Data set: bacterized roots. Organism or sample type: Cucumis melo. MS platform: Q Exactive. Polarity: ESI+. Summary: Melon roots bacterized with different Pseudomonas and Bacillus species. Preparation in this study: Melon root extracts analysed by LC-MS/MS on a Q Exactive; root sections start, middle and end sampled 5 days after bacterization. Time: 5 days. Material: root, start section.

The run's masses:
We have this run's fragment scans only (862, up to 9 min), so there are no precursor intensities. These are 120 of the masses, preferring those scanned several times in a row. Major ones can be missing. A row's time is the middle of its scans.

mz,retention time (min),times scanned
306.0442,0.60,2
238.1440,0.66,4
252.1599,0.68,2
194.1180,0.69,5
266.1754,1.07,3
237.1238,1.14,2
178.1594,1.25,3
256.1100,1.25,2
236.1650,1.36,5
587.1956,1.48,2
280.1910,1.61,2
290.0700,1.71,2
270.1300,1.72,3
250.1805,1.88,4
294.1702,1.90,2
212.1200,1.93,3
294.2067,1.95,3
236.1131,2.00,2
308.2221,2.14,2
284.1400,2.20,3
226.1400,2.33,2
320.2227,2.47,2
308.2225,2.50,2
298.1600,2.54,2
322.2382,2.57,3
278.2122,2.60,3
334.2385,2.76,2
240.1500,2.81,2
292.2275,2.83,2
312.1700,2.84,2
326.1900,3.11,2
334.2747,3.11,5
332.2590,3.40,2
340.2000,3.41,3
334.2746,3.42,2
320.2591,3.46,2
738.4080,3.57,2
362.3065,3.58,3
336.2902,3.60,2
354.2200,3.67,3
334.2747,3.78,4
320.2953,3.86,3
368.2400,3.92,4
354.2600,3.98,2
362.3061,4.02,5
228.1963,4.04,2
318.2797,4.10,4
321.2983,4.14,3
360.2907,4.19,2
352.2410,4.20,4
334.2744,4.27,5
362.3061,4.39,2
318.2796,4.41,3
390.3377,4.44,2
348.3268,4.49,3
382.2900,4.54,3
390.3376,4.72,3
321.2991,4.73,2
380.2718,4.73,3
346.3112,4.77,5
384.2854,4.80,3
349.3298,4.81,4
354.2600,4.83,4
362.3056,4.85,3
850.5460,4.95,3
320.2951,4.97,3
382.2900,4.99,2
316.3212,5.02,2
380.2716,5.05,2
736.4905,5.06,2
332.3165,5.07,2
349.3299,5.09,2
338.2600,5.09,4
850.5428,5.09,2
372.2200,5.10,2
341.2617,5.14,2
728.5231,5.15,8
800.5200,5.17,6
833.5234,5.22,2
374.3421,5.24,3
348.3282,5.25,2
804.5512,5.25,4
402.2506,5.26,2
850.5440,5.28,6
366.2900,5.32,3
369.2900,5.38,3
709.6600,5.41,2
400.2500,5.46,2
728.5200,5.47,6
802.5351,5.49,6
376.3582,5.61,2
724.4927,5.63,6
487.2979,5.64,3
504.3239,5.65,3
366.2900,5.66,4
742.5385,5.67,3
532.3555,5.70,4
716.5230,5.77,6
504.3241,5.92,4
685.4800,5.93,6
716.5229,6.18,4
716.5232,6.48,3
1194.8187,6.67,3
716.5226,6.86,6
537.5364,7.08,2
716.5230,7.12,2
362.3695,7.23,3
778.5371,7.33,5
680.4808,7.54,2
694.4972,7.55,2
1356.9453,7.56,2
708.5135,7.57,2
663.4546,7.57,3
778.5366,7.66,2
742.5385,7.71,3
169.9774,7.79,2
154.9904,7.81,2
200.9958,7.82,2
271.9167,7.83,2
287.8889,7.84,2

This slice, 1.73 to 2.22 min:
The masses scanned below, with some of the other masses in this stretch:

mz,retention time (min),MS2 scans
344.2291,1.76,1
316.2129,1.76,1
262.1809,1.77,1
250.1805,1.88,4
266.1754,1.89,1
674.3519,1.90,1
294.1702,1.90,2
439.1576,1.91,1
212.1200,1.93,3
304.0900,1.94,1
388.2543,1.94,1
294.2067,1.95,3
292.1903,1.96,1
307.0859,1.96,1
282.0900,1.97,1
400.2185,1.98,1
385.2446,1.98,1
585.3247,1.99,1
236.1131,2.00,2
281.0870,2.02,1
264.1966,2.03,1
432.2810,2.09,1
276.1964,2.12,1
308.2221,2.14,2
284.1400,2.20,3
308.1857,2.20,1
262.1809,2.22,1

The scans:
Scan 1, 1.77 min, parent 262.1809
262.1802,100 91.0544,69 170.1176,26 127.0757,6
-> Ion C16H24NO2+, likely [M]+ of C16H24NO2; structure open.
Assigned peaks:
  m/z 91.0544 C7H7+ loss of C9H17NO2
  m/z 127.0757 C7H11O2+ loss of C9H13N
  m/z 170.1176 C9H16NO2+ loss of C7H8
  m/z 262.1802 precursor

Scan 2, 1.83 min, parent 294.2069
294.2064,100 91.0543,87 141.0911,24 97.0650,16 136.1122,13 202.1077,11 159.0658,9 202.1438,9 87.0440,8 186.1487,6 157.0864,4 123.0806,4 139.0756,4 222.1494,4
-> Ion formula probably C17H28NO3+. This scan alone may not settle the call.
Assigned peaks:
  m/z 87.0440 C4H7O2+
  m/z 91.0543 C7H7+
  m/z 97.0650 C6H9O+ loss of C11H19NO2
  m/z 123.0806 C8H11O+ loss of C9H17NO2
  m/z 136.1122 C9H14N+ loss of C8H14O3
  m/z 139.0756 C8H11O2+ loss of C9H17NO
  m/z 141.0911 C8H13O2+ loss of C9H15NO
  m/z 157.0864 C8H13O3+ loss of C9H15N
  m/z 186.1487 C10H20NO2+ loss of C7H8O
  m/z 202.1438 C10H20NO3+ loss of C7H8
  m/z 222.1494 C13H20NO2+ loss of C4H8O
  m/z 294.2064 precursor

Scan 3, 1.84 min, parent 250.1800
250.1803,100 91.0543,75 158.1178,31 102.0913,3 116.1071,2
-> Ion C15H24NO2+, likely [M]+ of C15H24NO2; structure open. Likely class: Benzene and substituted derivatives.
Candidates for C15H24NO2 [M]+, with the chance of each:
  C[N+](C)(CCCCCC(=O)O)Cc1ccccc1 (in silico) (23%)
  none of these (77%)
Assigned peaks:
  m/z 91.0543 C7H7+ loss of C8H17NO2
  m/z 158.1178 C8H16NO2+ loss of C7H8
  m/z 250.1803 precursor

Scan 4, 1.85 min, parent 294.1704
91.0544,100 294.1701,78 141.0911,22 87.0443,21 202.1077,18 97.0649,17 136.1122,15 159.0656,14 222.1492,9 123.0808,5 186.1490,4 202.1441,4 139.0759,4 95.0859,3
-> Ion formula C16H24NO4+; adduct and structure open.
Assigned peaks:
  m/z 87.0443 C4H7O2+
  m/z 91.0544 C7H7+
  m/z 97.0649 C6H9O+ loss of C10H15NO3
  m/z 123.0808 C8H11O+ loss of C8H13NO3
  m/z 136.1122 C9H14N+ loss of C7H10O4
  m/z 141.0911 C8H13O2+ loss of C8H11NO2
  m/z 159.0656 C7H11O4+ loss of C9H13N
  m/z 186.1490 C10H20NO2+ loss of C6H4O2
  m/z 202.1077 C9H16NO4+ loss of C7H8
  m/z 202.1441 C10H20NO3+ loss of C6H4O
  m/z 222.1492 C13H20NO2+ loss of C3H4O2
  m/z 294.1701 precursor

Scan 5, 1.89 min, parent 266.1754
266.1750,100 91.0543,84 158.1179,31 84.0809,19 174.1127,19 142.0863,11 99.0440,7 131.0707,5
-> Ion formula C15H24NO3+; adduct and structure open.
Assigned peaks:
  m/z 84.0809 C5H10N+ loss of C10H14O3
  m/z 91.0543 C7H7+ loss of C8H17NO3
  m/z 99.0440 C5H7O2+ loss of C10H17NO
  m/z 131.0707 C6H11O3+ loss of C9H13N
  m/z 142.0863 C7H12NO2+ loss of C8H12O
  m/z 158.1179 C8H16NO2+ loss of C7H8O
  m/z 174.1127 C8H16NO3+ loss of C7H8
  m/z 266.1750 precursor

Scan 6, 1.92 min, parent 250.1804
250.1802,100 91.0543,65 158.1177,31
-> Ion C15H24NO2+, likely [M]+ of C15H24NO2; structure open.
Candidates, with the chance of each:
  C[N+](C)(CCCCCC(=O)O)Cc1ccccc1 as [M]+ (in silico) (21%)
  8-(benzylamino)octanoic acid, O=C(O)CCCCCCCNCc1ccccc1 as [M+H]+ (3%)
  none of these (76%)
Assigned peaks:
  m/z 91.0543 C7H7+ loss of C8H17NO2
  m/z 158.1177 C8H16NO2+ loss of C7H8
  m/z 250.1802 precursor

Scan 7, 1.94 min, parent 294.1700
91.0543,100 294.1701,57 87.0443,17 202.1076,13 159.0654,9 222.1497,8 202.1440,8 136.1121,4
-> Ion formula C16H24NO4+; adduct and structure open.
Assigned peaks:
  m/z 87.0443 C4H7O2+
  m/z 91.0543 C7H7+
  m/z 159.0654 C7H11O4+ loss of C9H13N
  m/z 202.1076 C9H16NO4+ loss of C7H8
  m/z 202.1440 C10H20NO3+ loss of C6H4O
  m/z 222.1497 C13H20NO2+ loss of C3H4O2
  m/z 294.1701 precursor

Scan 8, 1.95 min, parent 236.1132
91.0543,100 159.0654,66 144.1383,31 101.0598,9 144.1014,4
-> Ion formula C9H18NO6+; adduct and structure open.
Assigned peaks:
  m/z 91.0543 C7H7+
  m/z 101.0598 C5H9O2+ loss of C4H9NO4
  m/z 159.0654 C7H11O4+ loss of C2H7NO2

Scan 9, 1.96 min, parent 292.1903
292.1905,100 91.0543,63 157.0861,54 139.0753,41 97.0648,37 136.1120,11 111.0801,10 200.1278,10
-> Ion formula probably C17H26NO3+.
Assigned peaks:
  m/z 91.0543 C7H7+
  m/z 97.0648 C6H9O+ loss of C11H17NO2
  m/z 111.0801 C7H11O+ loss of C10H15NO2
  m/z 136.1120 C9H14N+ loss of C8H12O3
  m/z 139.0753 C8H11O2+ loss of C9H15NO
  m/z 157.0861 C8H13O3+ loss of C9H13N
  m/z 200.1278 C10H18NO3+ loss of C7H8
  m/z 292.1905 precursor

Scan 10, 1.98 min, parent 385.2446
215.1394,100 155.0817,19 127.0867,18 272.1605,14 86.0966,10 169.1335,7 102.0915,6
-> Ion C18H33N4O5+, likely [M+H]+ of C18H32N4O5; structure open. Likely class: Polypeptides.
Candidates for C18H32N4O5 [M+H]+, with the chance of each:
  CCC(C)C(N)C(=O)NCC(=O)N1CCCC1C(=O)NC(C(=O)O)C(C)C (in silico) (11%)
  CC(C)CC(N)C(=O)NCC(=O)N1CCCC1C(=O)NC(C(=O)O)C(C)C (in silico) (11%)
  none of these (78%)
Assigned peaks:
  m/z 86.0966 C5H12N+
  m/z 102.0915 C5H12NO+
  m/z 127.0867 C6H11N2O+
  m/z 155.0817 C7H11N2O2+
  m/z 169.1335 C9H17N2O+
  m/z 215.1394 C10H19N2O3+ loss of C8H14N2O2
  m/z 272.1605 C12H22N3O4+ loss of C6H11NO

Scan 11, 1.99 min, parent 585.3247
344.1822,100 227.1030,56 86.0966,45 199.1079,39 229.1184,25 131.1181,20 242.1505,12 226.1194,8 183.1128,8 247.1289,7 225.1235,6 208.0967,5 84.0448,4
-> Ion C26H45N6O9+, likely [M+H]+ of C26H44N6O9; structure open.
Candidates for C26H44N6O9 [M+H]+, with the chance of each:
  CC(C)CC(N)C(=O)NC(CCC(N)=O)C(=O)N1CCCC1C(=O)NC(CCC(=O)O)C(=O)NC(C(=O)O)C(C)C (in silico) (11%)
  CCC(C)C(N)C(=O)NC(CCC(N)=O)C(=O)N1CCCC1C(=O)NC(CCC(=O)O)C(=O)NC(C(=O)O)C(C)C (in silico) (7%)
  none of these (82%)
Assigned peaks:
  m/z 84.0448 C4H6NO+
  m/z 86.0966 C5H12N+
  m/z 131.1181 C6H15N2O+
  m/z 183.1128 C9H15N2O2+
  m/z 199.1079 C9H15N2O3+
  m/z 208.0967 C11H14NO3+
  m/z 225.1235 C11H17N2O3+
  m/z 226.1194 C10H16N3O3+
  m/z 229.1184 C10H17N2O4+
  m/z 242.1505 C11H20N3O3+
  m/z 247.1289 C10H19N2O5+
  m/z 344.1822 C15H26N3O6+

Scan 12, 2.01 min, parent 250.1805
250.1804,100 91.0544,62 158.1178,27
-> Ion C15H24NO2+, likely [M]+ of C15H24NO2; structure open. Likely class: Benzene and substituted derivatives.
Candidates for C15H24NO2 [M]+, with the chance of each:
  C[N+](C)(CCCCCC(=O)O)Cc1ccccc1 (in silico) (23%)
  none of these (77%)
Assigned peaks:
  m/z 91.0544 C7H7+ loss of C8H17NO2
  m/z 158.1178 C8H16NO2+ loss of C7H8
  m/z 250.1804 precursor

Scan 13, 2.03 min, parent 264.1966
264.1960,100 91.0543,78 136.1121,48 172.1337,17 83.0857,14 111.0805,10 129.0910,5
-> Ion formula C16H26NO2+; adduct and structure open.
Assigned peaks:
  m/z 83.0857 C6H11+ loss of C10H15NO2
  m/z 91.0543 C7H7+ loss of C9H19NO2
  m/z 111.0805 C7H11O+ loss of C9H15NO
  m/z 129.0910 C7H13O2+ loss of C9H13N
  m/z 136.1121 C9H14N+ loss of C7H12O2
  m/z 172.1337 C9H18NO2+ loss of C7H8
  m/z 264.1960 precursor

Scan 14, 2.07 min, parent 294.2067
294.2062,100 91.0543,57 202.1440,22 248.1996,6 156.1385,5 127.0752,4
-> Ion formula probably C17H28NO3+.
Assigned peaks:
  m/z 91.0543 C7H7+
  m/z 127.0752 C7H11O2+ loss of C10H17NO
  m/z 156.1385 C9H18NO+ loss of C8H10O2
  m/z 202.1440 C10H20NO3+ loss of C7H8
  m/z 294.2062 precursor

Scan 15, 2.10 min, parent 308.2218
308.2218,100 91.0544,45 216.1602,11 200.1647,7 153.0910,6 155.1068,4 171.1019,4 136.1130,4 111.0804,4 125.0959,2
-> Level 4: C18H29NO3 | [M+H]+.
Assigned peaks:
  m/z 91.0544 C7H7+
  m/z 111.0804 C7H11O+ loss of C11H19NO2
  m/z 125.0959 C8H13O+ loss of C10H17NO2
  m/z 136.1130 C9H14N+ loss of C9H16O3
  m/z 153.0910 C9H13O2+ loss of C9H17NO
  m/z 155.1068 C9H15O2+ loss of C9H15NO
  m/z 171.1019 C9H15O3+ loss of C9H15N
  m/z 200.1647 C11H22NO2+ loss of C7H8O
  m/z 216.1602 C11H22NO3+ loss of C7H8
  m/z 308.2218 precursor

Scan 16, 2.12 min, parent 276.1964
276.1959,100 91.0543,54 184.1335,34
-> Ion formula C17H26NO2+; adduct and structure open.
Assigned peaks:
  m/z 91.0543 C7H7+ loss of C10H19NO2
  m/z 184.1335 C10H18NO2+ loss of C7H8
  m/z 276.1959 precursor

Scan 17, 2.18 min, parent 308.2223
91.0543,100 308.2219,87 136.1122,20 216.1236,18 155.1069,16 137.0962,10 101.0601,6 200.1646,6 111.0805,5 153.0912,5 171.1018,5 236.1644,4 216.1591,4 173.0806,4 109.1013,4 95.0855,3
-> Formula candidates: C18H30NO3+ 0.77. Assuming C18H30NO3+: peaks explained: 236.1644 C14H22NO2+, 216.1591 C11H22NO3+, 200.1646 C11H22NO2+, 171.1018 C9H15O3+, 155.1069 C9H15O2+, 153.0912 C9H13O2+, 137.0962 C9H13O+, 136.1122 C9H14N+, 111.0805 C7H11O+, 101.0601 C5H9O2+, 91.0543 C7H7+.

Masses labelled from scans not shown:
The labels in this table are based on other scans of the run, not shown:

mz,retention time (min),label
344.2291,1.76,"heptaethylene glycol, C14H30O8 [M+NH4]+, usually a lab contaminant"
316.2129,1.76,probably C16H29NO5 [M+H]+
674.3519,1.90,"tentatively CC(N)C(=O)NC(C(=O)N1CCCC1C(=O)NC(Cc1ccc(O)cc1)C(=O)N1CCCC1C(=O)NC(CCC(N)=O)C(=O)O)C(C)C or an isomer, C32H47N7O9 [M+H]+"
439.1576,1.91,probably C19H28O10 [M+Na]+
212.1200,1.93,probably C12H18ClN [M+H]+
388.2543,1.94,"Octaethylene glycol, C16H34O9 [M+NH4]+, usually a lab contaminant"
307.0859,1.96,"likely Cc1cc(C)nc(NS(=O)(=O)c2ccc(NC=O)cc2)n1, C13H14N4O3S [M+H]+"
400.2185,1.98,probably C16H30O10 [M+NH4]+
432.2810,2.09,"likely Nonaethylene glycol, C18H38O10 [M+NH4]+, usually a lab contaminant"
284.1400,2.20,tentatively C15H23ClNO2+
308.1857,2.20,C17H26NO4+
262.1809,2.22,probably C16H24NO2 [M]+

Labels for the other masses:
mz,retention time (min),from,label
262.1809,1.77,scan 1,probably C16H24NO2 [M]+
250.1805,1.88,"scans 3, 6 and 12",probably C15H24NO2 [M]+
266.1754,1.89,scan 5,C15H24NO3+
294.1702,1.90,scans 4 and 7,C16H24NO4+
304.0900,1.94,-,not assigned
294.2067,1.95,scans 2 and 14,tentatively C17H28NO3+
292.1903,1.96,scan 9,tentatively C17H26NO3+
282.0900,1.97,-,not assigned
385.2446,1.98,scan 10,probably C18H32N4O5 [M+H]+
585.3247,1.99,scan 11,probably C26H44N6O9 [M+H]+
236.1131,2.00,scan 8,C9H18NO6+
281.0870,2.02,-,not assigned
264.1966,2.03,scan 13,C16H26NO2+
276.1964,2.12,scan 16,C17H26NO2+
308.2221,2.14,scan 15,probably C18H29NO3 [M+H]+